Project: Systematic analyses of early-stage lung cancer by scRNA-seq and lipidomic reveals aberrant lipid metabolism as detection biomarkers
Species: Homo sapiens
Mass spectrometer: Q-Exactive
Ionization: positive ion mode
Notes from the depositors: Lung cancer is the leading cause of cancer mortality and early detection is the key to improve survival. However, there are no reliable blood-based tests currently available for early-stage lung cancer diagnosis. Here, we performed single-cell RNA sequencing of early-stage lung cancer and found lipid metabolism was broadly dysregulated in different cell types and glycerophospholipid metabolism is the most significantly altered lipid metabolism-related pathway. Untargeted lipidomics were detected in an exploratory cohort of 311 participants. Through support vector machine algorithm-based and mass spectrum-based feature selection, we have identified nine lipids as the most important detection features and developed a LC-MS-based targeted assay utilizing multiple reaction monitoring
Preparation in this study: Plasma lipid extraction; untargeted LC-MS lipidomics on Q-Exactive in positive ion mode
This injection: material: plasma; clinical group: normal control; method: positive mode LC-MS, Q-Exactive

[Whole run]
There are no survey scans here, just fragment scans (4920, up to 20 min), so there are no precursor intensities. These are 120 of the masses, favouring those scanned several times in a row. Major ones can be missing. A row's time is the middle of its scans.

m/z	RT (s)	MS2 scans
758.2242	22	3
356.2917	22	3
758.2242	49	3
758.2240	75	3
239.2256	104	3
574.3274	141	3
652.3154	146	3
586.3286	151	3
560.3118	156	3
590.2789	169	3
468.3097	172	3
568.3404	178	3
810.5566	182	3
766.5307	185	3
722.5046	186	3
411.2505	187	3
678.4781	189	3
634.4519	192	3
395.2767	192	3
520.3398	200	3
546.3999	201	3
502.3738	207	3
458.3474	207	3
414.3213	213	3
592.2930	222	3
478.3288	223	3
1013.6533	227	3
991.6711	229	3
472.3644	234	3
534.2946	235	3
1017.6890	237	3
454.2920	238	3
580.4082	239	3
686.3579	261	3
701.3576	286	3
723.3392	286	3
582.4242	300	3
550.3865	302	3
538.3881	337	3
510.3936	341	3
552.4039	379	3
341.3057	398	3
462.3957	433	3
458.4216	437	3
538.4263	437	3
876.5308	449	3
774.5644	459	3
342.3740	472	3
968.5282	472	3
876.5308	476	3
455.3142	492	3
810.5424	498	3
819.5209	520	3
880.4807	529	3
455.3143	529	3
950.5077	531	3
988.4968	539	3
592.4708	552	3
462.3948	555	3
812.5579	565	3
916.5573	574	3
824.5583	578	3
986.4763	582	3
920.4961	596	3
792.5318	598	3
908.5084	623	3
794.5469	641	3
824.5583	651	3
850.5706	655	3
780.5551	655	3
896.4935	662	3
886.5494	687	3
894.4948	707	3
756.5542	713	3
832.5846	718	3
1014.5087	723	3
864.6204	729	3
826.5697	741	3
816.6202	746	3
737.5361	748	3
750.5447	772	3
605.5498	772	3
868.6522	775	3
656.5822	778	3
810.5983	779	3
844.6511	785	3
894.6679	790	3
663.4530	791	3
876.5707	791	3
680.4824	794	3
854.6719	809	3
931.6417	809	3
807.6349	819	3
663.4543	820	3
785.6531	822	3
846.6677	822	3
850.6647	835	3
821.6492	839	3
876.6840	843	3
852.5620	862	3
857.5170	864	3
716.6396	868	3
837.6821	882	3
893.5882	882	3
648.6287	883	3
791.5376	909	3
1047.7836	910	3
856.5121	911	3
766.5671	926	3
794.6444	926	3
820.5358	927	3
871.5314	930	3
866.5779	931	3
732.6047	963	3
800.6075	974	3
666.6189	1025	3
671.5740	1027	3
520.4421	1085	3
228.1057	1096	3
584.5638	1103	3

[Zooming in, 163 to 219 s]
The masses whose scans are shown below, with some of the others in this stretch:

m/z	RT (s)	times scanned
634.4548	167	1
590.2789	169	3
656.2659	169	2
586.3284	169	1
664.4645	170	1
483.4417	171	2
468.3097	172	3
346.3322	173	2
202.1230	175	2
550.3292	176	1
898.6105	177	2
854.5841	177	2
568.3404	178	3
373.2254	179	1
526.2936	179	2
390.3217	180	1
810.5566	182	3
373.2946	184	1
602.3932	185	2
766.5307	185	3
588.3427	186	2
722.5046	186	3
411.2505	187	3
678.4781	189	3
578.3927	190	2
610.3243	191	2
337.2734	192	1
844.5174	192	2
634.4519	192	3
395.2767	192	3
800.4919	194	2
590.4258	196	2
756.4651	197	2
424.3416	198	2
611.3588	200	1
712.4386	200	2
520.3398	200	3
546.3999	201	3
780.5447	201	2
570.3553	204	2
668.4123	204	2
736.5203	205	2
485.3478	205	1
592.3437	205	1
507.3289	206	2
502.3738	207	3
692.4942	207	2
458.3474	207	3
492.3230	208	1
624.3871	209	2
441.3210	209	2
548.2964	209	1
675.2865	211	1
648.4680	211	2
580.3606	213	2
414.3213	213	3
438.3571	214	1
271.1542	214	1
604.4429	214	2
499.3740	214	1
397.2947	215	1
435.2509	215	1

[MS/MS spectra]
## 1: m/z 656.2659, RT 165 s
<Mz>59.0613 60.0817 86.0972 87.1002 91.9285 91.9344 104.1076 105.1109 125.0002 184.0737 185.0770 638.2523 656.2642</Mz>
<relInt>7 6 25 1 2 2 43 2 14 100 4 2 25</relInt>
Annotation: Fragments with one fitting formula: 104.1076 C5H14NO+, 86.0972 C5H12N+, 60.0817 C3H10N+, 59.0613 C2H7N2+. Commonly read as 104.1076 (choline), though other structures fit. No formula scored well. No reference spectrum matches.

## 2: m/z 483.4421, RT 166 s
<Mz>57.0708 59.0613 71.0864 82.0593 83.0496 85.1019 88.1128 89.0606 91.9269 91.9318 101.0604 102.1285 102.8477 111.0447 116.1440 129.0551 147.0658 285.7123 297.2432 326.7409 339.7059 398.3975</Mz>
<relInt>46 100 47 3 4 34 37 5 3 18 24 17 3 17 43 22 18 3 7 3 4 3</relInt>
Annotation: Composition C30H59O4+; not identified further. This scan alone may not settle the call. Some main peaks are unassigned, so the spectrum may be mixed.

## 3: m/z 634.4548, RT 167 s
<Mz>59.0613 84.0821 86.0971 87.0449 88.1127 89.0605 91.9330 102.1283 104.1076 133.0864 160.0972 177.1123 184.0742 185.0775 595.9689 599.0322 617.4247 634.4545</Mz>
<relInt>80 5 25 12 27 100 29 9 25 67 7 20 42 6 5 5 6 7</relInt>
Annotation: Fragments with one fitting formula: 104.1076 C5H14NO+, 102.1283 C6H16N+, 89.0605 C4H9O2+, 88.1127 C5H14N+, 87.0449 C4H7O2+, 86.0971 C5H12N+, 84.0821 C5H10N+, 59.0613 C2H7N2+. Commonly read as 104.1076 (choline), 89.0605 (polyethylene glycol unit), though other structures fit. No formula scored well. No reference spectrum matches.

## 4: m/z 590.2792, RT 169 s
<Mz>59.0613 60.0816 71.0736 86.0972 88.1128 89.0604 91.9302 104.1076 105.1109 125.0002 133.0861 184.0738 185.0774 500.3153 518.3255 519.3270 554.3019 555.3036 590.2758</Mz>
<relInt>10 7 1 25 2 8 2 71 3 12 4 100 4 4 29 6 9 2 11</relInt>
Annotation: Ranked ion formulas (unconfirmed): C32H45KN3O3S+, score 0.59. If right, neutral C32H45N3O3S, [M+K]+. If C32H45KN3O3S+: peaks explained: 104.1076 C5H14NO+, 86.0972 C5H12N+, 60.0816 C3H10N+, 59.0613 C2H7N2+. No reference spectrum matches.

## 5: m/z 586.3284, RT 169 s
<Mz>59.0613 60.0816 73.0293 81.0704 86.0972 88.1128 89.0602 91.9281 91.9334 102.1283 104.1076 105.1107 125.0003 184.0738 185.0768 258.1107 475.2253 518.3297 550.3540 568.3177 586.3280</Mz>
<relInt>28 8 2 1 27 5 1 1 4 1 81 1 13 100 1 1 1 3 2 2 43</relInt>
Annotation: Fragments with one fitting formula: 104.1076 C5H14NO+, 88.1128 C5H14N+, 86.0972 C5H12N+, 60.0816 C3H10N+, 59.0613 C2H7N2+. Commonly read as 104.1076 (choline), though other structures fit. Ranked ion formulas (unconfirmed): C35H44N3O5+, score 0.15. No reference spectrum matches.

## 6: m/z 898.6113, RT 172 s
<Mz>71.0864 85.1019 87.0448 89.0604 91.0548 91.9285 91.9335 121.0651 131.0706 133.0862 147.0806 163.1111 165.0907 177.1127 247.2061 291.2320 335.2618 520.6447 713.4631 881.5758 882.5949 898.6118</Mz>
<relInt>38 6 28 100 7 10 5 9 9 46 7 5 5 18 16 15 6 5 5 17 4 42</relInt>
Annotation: Tentatively CCCCCCCCCc1ccc(OCCOCCOCCOCCOCCOCCOCCOCCOCCOCCOCCOCCOCCOCCOCCO)cc1 or a related isomer (C45H84O16, [M+NH4]+). Class: Phenol ethers.
Annotated peaks: 71.0864 C5H11+; 85.1019 C6H13+; 87.0448 C4H7O2+; 89.0604 C4H9O2+; 91.0548 C7H7+; 121.0651 C8H9O+; 131.0706 C6H11O3+; 133.0862 C6H13O3+; 147.0806 C10H11O+; 165.0907 C10H13O2+; 177.1127 C8H17O4+; 247.2061 C17H27O+; 291.2320 C19H31O2+; 335.2618 C21H35O3+; 898.6118 C45H88NO16+ precursor
Structure candidates for C45H84O16 [M+NH4]+, most likely first: 0.38 CCCCCCCCCc1ccc(OCCOCCOCCOCCOCCOCCOCCOCCOCCOCCOCCOCCOCCOCCOCCO)cc1; 0.06 CCCCCCCCCc1ccccc1OCCOCCOCCOCCOCCOCCOCCOCCOCCOCCOCCOCCOCCOCCOCCO; 0.04 CCC(C)CCC(CC)c1ccc(OCCOCCOCCOCCOCCOCCOCCOCCOCCOCCOCCOCCOCCOCCOCCO)cc1; 0.04 CCCCCCC(C)(C)c1ccc(OCCOCCOCCOCCOCCOCCOCCOCCOCCOCCOCCOCCOCCOCCOCCO)cc1; 0.03 CCCCCC(C)(CC)c1ccc(OCCOCCOCCOCCOCCOCCOCCOCCOCCOCCOCCOCCOCCOCCOCCO)cc1; 0.45 not listed

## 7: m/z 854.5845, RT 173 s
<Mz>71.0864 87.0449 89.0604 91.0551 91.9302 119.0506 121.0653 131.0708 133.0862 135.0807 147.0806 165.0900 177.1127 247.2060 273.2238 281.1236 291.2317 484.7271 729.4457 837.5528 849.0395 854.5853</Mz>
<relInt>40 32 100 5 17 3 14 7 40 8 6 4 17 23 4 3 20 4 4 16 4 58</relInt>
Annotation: Tentatively CCCCCCCCCc1ccc(OCCOCCOCCOCCOCCOCCOCCOCCOCCOCCOCCOCCOCCOCCO)cc1 or a related isomer (C43H80O15, [M+NH4]+).
Annotated peaks: 71.0864 C5H11+; 87.0449 C4H7O2+; 89.0604 C4H9O2+; 91.0551 C7H7+; 121.0653 C8H9O+; 131.0708 C6H11O3+; 133.0862 C6H13O3+; 135.0807 C9H11O+; 147.0806 C10H11O+; 177.1127 C8H17O4+; 247.2060 C17H27O+; 273.2238 C19H29O+; 291.2317 C19H31O2+; 854.5853 C43H84NO15+ precursor
Structure candidates for C43H80O15 [M+NH4]+, most likely first: 0.33 CCCCCCCCCc1ccc(OCCOCCOCCOCCOCCOCCOCCOCCOCCOCCOCCOCCOCCOCCO)cc1; 0.06 CCC(C)CCC(CC)c1ccc(OCCOCCOCCOCCOCCOCCOCCOCCOCCOCCOCCOCCOCCOCCO)cc1; 0.04 CCCCCCC(C)(C)c1ccc(OCCOCCOCCOCCOCCOCCOCCOCCOCCOCCOCCOCCOCCOCCO)cc1; 0.57 not listed

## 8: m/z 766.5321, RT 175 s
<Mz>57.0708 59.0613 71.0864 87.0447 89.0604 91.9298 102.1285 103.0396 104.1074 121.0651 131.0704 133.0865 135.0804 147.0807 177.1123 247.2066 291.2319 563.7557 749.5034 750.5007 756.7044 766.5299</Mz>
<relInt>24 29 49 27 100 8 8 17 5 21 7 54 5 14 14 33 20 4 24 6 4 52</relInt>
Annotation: Tentatively CCCCCCCCCc1ccc(OCCOCCOCCOCCOCCOCCOCCOCCOCCOCCOCCOCCO)cc1 or a related isomer (C39H72O13, [M+NH4]+). Class: Phenol ethers.
Annotated peaks: 57.0708 C4H9+; 71.0864 C5H11+; 87.0447 C4H7O2+; 89.0604 C4H9O2+; 103.0396 C4H7O3+; 121.0651 C8H9O+; 131.0704 C6H11O3+; 133.0865 C6H13O3+; 135.0804 C9H11O+; 147.0807 C10H11O+; 177.1123 C8H17O4+; 247.2066 C17H27O+; 291.2319 C19H31O2+; 749.5034 C39H73O13+; 750.5007 C38H72NO13+; 766.5299 C39H76NO13+ precursor
Structure candidates for C39H72O13 [M+NH4]+, most likely first: 0.34 CCCCCCCCCc1ccc(OCCOCCOCCOCCOCCOCCOCCOCCOCCOCCOCCOCCO)cc1; 0.10 CCCCCCC(C)(C)c1ccc(OCCOCCOCCOCCOCCOCCOCCOCCOCCOCCOCCOCCO)cc1; 0.06 CCC(C)CCC(CC)c1ccc(OCCOCCOCCOCCOCCOCCOCCOCCOCCOCCOCCOCCO)cc1; 0.03 CCCCC(CCCC)c1ccc(OCCOCCOCCOCCOCCOCCOCCOCCOCCOCCOCCOCCO)cc1; 0.47 not listed

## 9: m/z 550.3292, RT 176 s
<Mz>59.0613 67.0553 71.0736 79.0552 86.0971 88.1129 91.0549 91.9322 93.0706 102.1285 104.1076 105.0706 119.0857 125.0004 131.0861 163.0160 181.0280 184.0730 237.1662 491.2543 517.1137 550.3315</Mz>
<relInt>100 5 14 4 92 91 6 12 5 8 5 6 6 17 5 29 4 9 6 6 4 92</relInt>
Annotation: Ion formula probably C30H49NO6P+.
Annotated peaks: 67.0553 C5H7+; 86.0971 C5H12N+; 88.1129 C5H14N+; 91.0549 C7H7+; 93.0706 C7H9+; 102.1285 C6H16N+; 104.1076 C5H14NO+; 105.0706 C8H9+; 119.0857 C9H11+; 125.0004 C2H6O4P+; 131.0861 C10H11+; 163.0160 C5H8O4P+; 237.1662 C18H21+; 491.2543 C27H40O6P+; 550.3315 C30H49NO6P+ precursor

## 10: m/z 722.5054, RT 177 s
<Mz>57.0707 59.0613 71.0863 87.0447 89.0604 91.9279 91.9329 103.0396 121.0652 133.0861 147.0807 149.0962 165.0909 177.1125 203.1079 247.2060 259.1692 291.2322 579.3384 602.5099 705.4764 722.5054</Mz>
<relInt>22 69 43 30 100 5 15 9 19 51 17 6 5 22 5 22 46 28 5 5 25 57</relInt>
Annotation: Tentatively CCCCCCCCCc1ccc(OCCOCCOCCOCCOCCOCCOCCOCCOCCOCCOCCO)cc1 or a related isomer (C37H68O12, [M+NH4]+). Class: Phenol ethers.
Annotated peaks: 57.0707 C4H9+; 71.0863 C5H11+; 87.0447 C4H7O2+; 89.0604 C4H9O2+; 103.0396 C4H7O3+; 121.0652 C8H9O+; 133.0861 C6H13O3+; 147.0807 C10H11O+; 149.0962 C10H13O+; 165.0909 C10H13O2+; 177.1125 C8H17O4+; 203.1079 C13H15O2+; 247.2060 C17H27O+; 259.1692 C17H23O2+; 291.2322 C19H31O2+; 579.3384 C28H51O12+; 705.4764 C37H69O12+; 722.5054 C37H72NO12+ precursor
Structure candidates for C37H68O12 [M+NH4]+, most likely first: 0.35 CCCCCCCCCc1ccc(OCCOCCOCCOCCOCCOCCOCCOCCOCCOCCOCCO)cc1; 0.11 CCCCCCC(C)(C)c1ccc(OCCOCCOCCOCCOCCOCCOCCOCCOCCOCCOCCO)cc1; 0.07 CCC(C)CCC(CC)c1ccc(OCCOCCOCCOCCOCCOCCOCCOCCOCCOCCOCCO)cc1; 0.47 not listed

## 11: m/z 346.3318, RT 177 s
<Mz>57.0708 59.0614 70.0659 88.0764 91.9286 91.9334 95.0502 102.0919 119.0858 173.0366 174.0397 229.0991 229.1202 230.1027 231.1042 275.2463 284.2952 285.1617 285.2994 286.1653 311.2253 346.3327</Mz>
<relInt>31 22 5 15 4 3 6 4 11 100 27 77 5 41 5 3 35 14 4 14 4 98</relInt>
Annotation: Ion formula probably C20H44NO3+. Some main peaks are unassigned, so the spectrum may be mixed.

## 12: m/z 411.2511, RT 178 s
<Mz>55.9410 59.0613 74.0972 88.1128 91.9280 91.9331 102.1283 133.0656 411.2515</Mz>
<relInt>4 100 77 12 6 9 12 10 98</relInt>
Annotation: Composition C21H40KO5+; not identified further. Another ion of the same compound would help confirm this. Some main peaks are unassigned, so the spectrum may be mixed.

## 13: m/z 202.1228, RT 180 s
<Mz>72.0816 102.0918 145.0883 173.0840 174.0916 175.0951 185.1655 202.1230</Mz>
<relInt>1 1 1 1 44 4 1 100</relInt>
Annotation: [M+H]+ of C13H15NO; best candidate, uncertain: 6-ethoxy-2,4-dimethylquinoline, CCOc1ccc2nc(C)cc(C)c2c1.
Annotated peaks: 174.0916 C11H12NO+; 202.1230 C13H16NO+ precursor
Structure candidates for C13H15NO [M+H]+, most likely first: 0.66 6-ethoxy-2,4-dimethylquinoline, CCOc1ccc2nc(C)cc(C)c2c1; 0.34 not listed

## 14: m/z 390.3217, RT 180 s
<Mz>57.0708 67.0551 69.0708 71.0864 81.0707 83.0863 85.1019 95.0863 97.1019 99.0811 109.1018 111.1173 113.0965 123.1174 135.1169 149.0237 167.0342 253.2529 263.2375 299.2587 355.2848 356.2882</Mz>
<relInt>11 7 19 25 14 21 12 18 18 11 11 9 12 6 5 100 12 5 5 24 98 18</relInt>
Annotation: Ion C21H44NO5+, likely [M+NH4]+ of C21H40O5; structure open.
Annotated peaks: 57.0708 C4H9+; 67.0551 C5H7+; 69.0708 C5H9+; 71.0864 C5H11+; 81.0707 C6H9+; 83.0863 C6H11+; 85.1019 C6H13+; 95.0863 C7H11+; 97.1019 C7H13+; 99.0811 C6H11O+; 109.1018 C8H13+; 111.1173 C8H15+; 113.0965 C7H13O+; 123.1174 C9H15+; 135.1169 C10H15+; 253.2529 C17H33O+; 263.2375 C18H31O+; 299.2587 C18H35O3+; 355.2848 C21H39O4+

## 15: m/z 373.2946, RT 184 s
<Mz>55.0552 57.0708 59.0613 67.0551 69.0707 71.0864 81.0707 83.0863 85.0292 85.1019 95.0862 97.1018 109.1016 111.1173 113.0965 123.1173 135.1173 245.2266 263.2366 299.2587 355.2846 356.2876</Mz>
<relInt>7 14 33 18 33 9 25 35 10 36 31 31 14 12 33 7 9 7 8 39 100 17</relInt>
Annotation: Comes out with scan 14, and the two masses fit one molecule, C21H40O5, as [M+NH4]+ there and [M+H]+ here. Tentatively the lipid MG 18:1;O (C21H40O5, [M+H]+).
Annotated peaks: 55.0552 C4H7+; 57.0708 C4H9+; 67.0551 C5H7+; 69.0707 C5H9+; 71.0864 C5H11+; 81.0707 C6H9+; 83.0863 C6H11+; 85.0292 C4H5O2+; 85.1019 C6H13+; 95.0862 C7H11+; 97.1018 C7H13+; 109.1016 C8H13+; 111.1173 C8H15+; 113.0965 C7H13O+; 123.1173 C9H15+; 135.1173 C10H15+; 245.2266 C18H29+; 263.2366 C18H31O+; 299.2587 C18H35O3+; 355.2846 C21H39O4+

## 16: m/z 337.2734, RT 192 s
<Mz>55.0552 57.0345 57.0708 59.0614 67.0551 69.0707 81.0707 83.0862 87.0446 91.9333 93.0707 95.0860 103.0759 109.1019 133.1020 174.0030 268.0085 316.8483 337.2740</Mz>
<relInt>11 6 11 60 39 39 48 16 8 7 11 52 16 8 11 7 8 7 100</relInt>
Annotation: Composition C21H37O3+; not identified further. May be an in-source fragment.
Annotated peaks: 55.0552 C4H7+; 57.0345 C3H5O+; 57.0708 C4H9+; 67.0551 C5H7+; 69.0707 C5H9+; 81.0707 C6H9+; 83.0862 C6H11+; 87.0446 C4H7O2+; 93.0707 C7H9+; 95.0860 C7H11+; 103.0759 C5H11O2+; 109.1019 C8H13+; 133.1020 C10H13+; 337.2740 C21H37O3+ precursor

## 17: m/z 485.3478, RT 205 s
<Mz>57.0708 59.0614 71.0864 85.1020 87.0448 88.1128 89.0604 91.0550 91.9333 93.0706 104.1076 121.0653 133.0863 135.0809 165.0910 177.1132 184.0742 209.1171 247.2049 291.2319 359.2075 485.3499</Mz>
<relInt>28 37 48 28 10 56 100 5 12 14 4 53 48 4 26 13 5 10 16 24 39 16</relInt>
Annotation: Tentatively CCCCCCCCCc1ccc(OCCOCCOCCOCCOCCOCCO)cc1 or a related isomer (C27H48O7, [M+H]+). Class: Phenol ethers.
Annotated peaks: 57.0708 C4H9+; 71.0864 C5H11+; 85.1020 C6H13+; 87.0448 C4H7O2+; 91.0550 C7H7+; 93.0706 C7H9+; 121.0653 C8H9O+; 135.0809 C9H11O+; 165.0910 C10H13O2+; 209.1171 C12H17O3+; 247.2049 C17H27O+; 291.2319 C19H31O2+; 359.2075 C18H31O7+; 485.3499 C27H49O7+ precursor
Structure candidates for C27H48O7 [M+H]+, most likely first: 0.32 CCCCCCCCCc1ccc(OCCOCCOCCOCCOCCOCCO)cc1; 0.12 CCCCCCC(C)(C)c1ccc(OCCOCCOCCOCCOCCOCCO)cc1; 0.04 CCC(C)CCC(CC)c1ccc(OCCOCCOCCOCCOCCOCCO)cc1; 0.52 not listed

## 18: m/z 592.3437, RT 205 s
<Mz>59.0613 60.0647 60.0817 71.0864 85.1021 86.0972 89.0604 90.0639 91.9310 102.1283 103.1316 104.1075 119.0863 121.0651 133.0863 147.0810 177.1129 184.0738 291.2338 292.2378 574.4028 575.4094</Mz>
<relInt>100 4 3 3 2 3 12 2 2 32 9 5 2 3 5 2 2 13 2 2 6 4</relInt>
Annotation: Ion formula probably C30H52NNaO7P+. Another ion of the same compound would help confirm this. Some main peaks are unassigned, so the spectrum may be mixed.

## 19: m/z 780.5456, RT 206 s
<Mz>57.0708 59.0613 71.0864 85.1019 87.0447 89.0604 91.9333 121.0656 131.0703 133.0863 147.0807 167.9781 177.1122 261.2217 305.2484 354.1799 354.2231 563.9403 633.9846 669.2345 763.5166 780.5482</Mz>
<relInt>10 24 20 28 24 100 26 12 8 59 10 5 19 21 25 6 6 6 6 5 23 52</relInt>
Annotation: Ion formula probably C40H78NO13+.
Annotated peaks: 57.0708 C4H9+; 71.0864 C5H11+; 85.1019 C6H13+; 87.0447 C4H7O2+; 89.0604 C4H9O2+; 121.0656 C8H9O+; 131.0703 C6H11O3+; 133.0863 C6H13O3+; 147.0807 C10H11O+; 167.9781 C2H2NO8+; 177.1122 C8H17O4+; 261.2217 C18H29O+; 305.2484 C20H33O2+; 354.1799 C14H28NO9+; 354.2231 C26H28N+; 780.5482 C40H78NO13+ precursor

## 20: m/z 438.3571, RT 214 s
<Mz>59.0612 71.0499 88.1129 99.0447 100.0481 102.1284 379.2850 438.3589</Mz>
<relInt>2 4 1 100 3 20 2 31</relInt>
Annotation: Tentatively CCCCCC=CCC=CCCCCCCCC(=O)OC(CC[N+](C)(C)C)CC(=O)O or a related isomer (C26H48NO4, [M]+).
Annotated peaks: 71.0499 C4H7O+; 99.0447 C5H7O2+; 102.1284 C6H16N+; 438.3589 C26H48NO4+ precursor

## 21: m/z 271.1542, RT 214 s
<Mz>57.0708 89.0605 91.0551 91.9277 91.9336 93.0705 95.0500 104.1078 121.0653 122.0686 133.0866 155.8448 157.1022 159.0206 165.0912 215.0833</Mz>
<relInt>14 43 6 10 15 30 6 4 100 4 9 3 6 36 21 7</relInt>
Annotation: [M+H]+ of C14H22O5; best candidate, uncertain: 2-[2-[2-(2-phenoxyethoxy)ethoxy]ethoxy]ethanol, OCCOCCOCCOCCOc1ccccc1. Class: Phenol ethers.
Annotated peaks: 57.0708 C4H9+; 89.0605 C4H9O2+; 91.0551 C7H7+; 93.0705 C7H9+; 95.0500 C6H7O+; 121.0653 C8H9O+; 133.0866 C6H13O3+; 157.1022 C12H13+; 165.0912 C10H13O2+
Structure candidates for C14H22O5 [M+H]+, most likely first: 0.69 2-[2-[2-(2-phenoxyethoxy)ethoxy]ethoxy]ethanol, OCCOCCOCCOCCOc1ccccc1; 0.31 not listed

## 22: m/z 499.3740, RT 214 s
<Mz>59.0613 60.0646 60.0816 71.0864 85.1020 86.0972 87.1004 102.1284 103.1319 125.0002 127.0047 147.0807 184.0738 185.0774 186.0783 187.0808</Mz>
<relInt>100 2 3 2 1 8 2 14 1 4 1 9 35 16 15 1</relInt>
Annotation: Fragments with one fitting formula: 102.1284 C6H16N+, 86.0972 C5H12N+, 59.0613 C2H7N2+. No formula scored well. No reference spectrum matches.

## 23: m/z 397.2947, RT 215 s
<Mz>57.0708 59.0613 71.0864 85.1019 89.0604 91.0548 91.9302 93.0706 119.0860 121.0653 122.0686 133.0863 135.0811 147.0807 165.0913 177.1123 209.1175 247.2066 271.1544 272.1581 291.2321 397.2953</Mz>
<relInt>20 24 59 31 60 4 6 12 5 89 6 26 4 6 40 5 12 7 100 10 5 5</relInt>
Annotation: Ion C23H41O5+, likely [M+H]+ of C23H40O5; structure open. Class: Phenol ethers.
Annotated peaks: 57.0708 C4H9+; 71.0864 C5H11+; 85.1019 C6H13+; 91.0548 C7H7+; 93.0706 C7H9+; 119.0860 C9H11+; 121.0653 C8H9O+; 147.0807 C10H11O+; 165.0913 C10H13O2+; 209.1175 C12H17O3+; 247.2066 C17H27O+; 271.1544 C14H23O5+; 291.2321 C19H31O2+; 397.2953 C23H41O5+ precursor
Structure candidates for C23H40O5 [M+H]+, most likely first: 0.08 CCCCCCC(C)(C)c1ccc(OCCOCCOCCOCCO)cc1; 0.07 nonoxynol 4, CCCCCCCCCc1ccc(OCCOCCOCCOCCO)cc1; 0.85 not listed

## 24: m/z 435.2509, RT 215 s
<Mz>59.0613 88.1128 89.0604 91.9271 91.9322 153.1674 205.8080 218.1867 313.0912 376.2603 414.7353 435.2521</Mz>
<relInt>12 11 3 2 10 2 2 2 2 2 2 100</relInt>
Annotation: Elutes with scan 23, and together they fit one molecule, C23H40O5, as [M+H]+ there and [M+K]+ here. So this ion is probably C23H40KO5+.

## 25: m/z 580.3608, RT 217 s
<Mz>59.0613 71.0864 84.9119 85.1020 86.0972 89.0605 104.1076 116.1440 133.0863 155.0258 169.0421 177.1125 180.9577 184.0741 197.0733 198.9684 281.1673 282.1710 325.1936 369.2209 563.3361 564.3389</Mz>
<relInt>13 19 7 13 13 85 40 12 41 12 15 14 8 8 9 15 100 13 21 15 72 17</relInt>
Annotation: Ion formula probably C29H55ClNO8+.
Annotated peaks: 71.0864 C5H11+; 85.1020 C6H13+; 155.0258 C8H8ClO+; 169.0421 C9H10ClO+; 197.0733 C11H14ClO+; 281.1673 C17H26ClO+; 563.3361 C29H52ClO8+

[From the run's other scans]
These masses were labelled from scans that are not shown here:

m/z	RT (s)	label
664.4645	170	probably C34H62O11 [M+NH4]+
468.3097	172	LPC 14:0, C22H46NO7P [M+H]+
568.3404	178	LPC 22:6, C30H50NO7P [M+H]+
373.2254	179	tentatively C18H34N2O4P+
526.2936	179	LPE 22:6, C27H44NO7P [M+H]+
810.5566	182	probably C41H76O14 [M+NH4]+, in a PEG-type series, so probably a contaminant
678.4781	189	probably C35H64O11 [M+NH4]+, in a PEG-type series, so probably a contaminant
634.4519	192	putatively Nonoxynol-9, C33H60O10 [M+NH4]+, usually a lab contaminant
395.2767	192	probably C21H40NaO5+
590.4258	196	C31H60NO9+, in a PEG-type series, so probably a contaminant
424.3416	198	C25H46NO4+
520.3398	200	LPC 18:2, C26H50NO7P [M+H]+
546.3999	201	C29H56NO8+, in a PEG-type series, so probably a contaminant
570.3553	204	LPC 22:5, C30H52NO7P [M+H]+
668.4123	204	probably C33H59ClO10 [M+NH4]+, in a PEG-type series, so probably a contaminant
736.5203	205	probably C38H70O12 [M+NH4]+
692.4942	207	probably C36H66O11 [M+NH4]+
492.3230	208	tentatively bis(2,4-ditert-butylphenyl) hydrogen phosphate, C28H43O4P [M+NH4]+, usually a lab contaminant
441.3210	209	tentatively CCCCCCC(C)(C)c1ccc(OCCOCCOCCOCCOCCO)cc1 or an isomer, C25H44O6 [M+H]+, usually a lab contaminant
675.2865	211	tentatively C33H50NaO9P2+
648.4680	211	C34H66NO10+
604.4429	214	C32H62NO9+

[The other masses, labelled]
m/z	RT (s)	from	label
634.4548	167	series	probably an ethoxylated polymer, one of a series with steps of C2H4O
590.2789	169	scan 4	no label
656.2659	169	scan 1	no label
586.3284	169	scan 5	no label
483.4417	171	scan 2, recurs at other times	probably C30H59O4+ (the spectrum may be mixed) (perhaps background, or a peak's tail)
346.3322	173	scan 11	tentatively C20H44NO3+ (the spectrum may be mixed)
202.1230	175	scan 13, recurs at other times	tentatively 6-ethoxy-2,4-dimethylquinoline, C13H15NO [M+H]+ (perhaps background, or a peak's tail)
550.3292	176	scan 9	tentatively C30H49NO6P+
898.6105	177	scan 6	tentatively CCCCCCCCCc1ccc(OCCOCCOCCOCCOCCOCCOCCOCCOCCOCCOCCOCCOCCOCCOCCO)cc1 or an isomer, C45H84O16 [M+NH4]+, usually a lab contaminant
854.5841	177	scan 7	tentatively CCCCCCCCCc1ccc(OCCOCCOCCOCCOCCOCCOCCOCCOCCOCCOCCOCCOCCOCCO)cc1 or an isomer, C43H80O15 [M+NH4]+, usually a lab contaminant
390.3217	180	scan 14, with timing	probably [M+NH4]+ of the molecule that gives 373.2946 (tentatively MG 18:1;O)
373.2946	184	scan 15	tentatively MG 18:1;O, C21H40O5 [M+H]+
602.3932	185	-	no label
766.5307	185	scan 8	tentatively CCCCCCCCCc1ccc(OCCOCCOCCOCCOCCOCCOCCOCCOCCOCCOCCOCCO)cc1 or an isomer, C39H72O13 [M+NH4]+, usually a lab contaminant
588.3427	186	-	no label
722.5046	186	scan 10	tentatively CCCCCCCCCc1ccc(OCCOCCOCCOCCOCCOCCOCCOCCOCCOCCOCCO)cc1 or an isomer, C37H68O12 [M+NH4]+, usually a lab contaminant
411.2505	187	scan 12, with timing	probably [M+K]+ of the molecule that gives 373.2946 (tentatively MG 18:1;O)
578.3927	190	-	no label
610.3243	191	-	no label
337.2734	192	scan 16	C21H37O3+
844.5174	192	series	probably an ethoxylated polymer, one of a series with steps of C2H4O
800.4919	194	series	probably an ethoxylated polymer, one of a series with steps of C2H4O
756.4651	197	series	probably an ethoxylated polymer, one of a series with steps of C2H4O
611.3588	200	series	probably an ethoxylated polymer, one of a series with steps of C2H4O
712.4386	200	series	probably an ethoxylated polymer, one of a series with steps of C2H4O
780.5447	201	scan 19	tentatively C40H78NO13+
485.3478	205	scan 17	tentatively CCCCCCCCCc1ccc(OCCOCCOCCOCCOCCOCCO)cc1 or an isomer, C27H48O7 [M+H]+, usually a lab contaminant
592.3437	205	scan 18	tentatively C30H52NNaO7P+ (the spectrum may be mixed)
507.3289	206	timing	probably [M+Na]+ of the molecule that gives 485.3478 (tentatively CCCCCCCCCc1ccc(OCCOCCOCCOCCOCCOCCO)cc1 or an isomer), usually a lab contaminant
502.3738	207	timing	probably [M+NH4]+ of the molecule that gives 485.3478 (tentatively CCCCCCCCCc1ccc(OCCOCCOCCOCCOCCOCCO)cc1 or an isomer), usually a lab contaminant
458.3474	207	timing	probably [M+NH4]+ of the molecule that gives 441.3210 (tentatively CCCCCCC(C)(C)c1ccc(OCCOCCOCCOCCOCCO)cc1 or an isomer), usually a lab contaminant
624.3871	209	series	probably an ethoxylated polymer, one of a series with steps of C2H4O
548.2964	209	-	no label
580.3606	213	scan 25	tentatively C29H55ClNO8+, in a PEG-type series, so probably a contaminant
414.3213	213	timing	probably [M+NH4]+ of the molecule that gives 397.2947 (C23H40O5)
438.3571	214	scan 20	tentatively CCCCCC=CCC=CCCCCCCCC(=O)OC(CC[N+](C)(C)C)CC(=O)O or an isomer, C26H48NO4 [M]+
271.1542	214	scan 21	tentatively 2-[2-[2-(2-phenoxyethoxy)ethoxy]ethoxy]ethanol, C14H22O5 [M+H]+, usually a lab contaminant
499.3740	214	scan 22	no label
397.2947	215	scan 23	probably C23H40O5 [M+H]+
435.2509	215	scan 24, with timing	probably [M+K]+ of the molecule that gives 397.2947 (C23H40O5)

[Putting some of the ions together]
- At 184 s, 3 masses probably come from one molecule, tentatively MG 18:1;O (C21H40O5): 373.2946 [M+H]+, 390.3217 [M+NH4]+ and 411.2505 [M+K]+.
- At 205 s, 3 masses probably come from one molecule, tentatively CCCCCCCCCc1ccc(OCCOCCOCCOCCOCCOCCO)cc1 or an isomer (C27H48O7), usually a lab contaminant: 485.3478 [M+H]+, 507.3289 [M+Na]+ and 502.3738 [M+NH4]+.
- At 209 s, 2 masses probably come from one molecule, tentatively CCCCCCC(C)(C)c1ccc(OCCOCCOCCOCCOCCO)cc1 or an isomer (C25H44O6), usually a lab contaminant: 441.3210 [M+H]+ and 458.3474 [M+NH4]+.
- At 215 s, 3 masses probably come from one molecule, C23H40O5: 397.2947 [M+H]+, 414.3213 [M+NH4]+ and 435.2509 [M+K]+.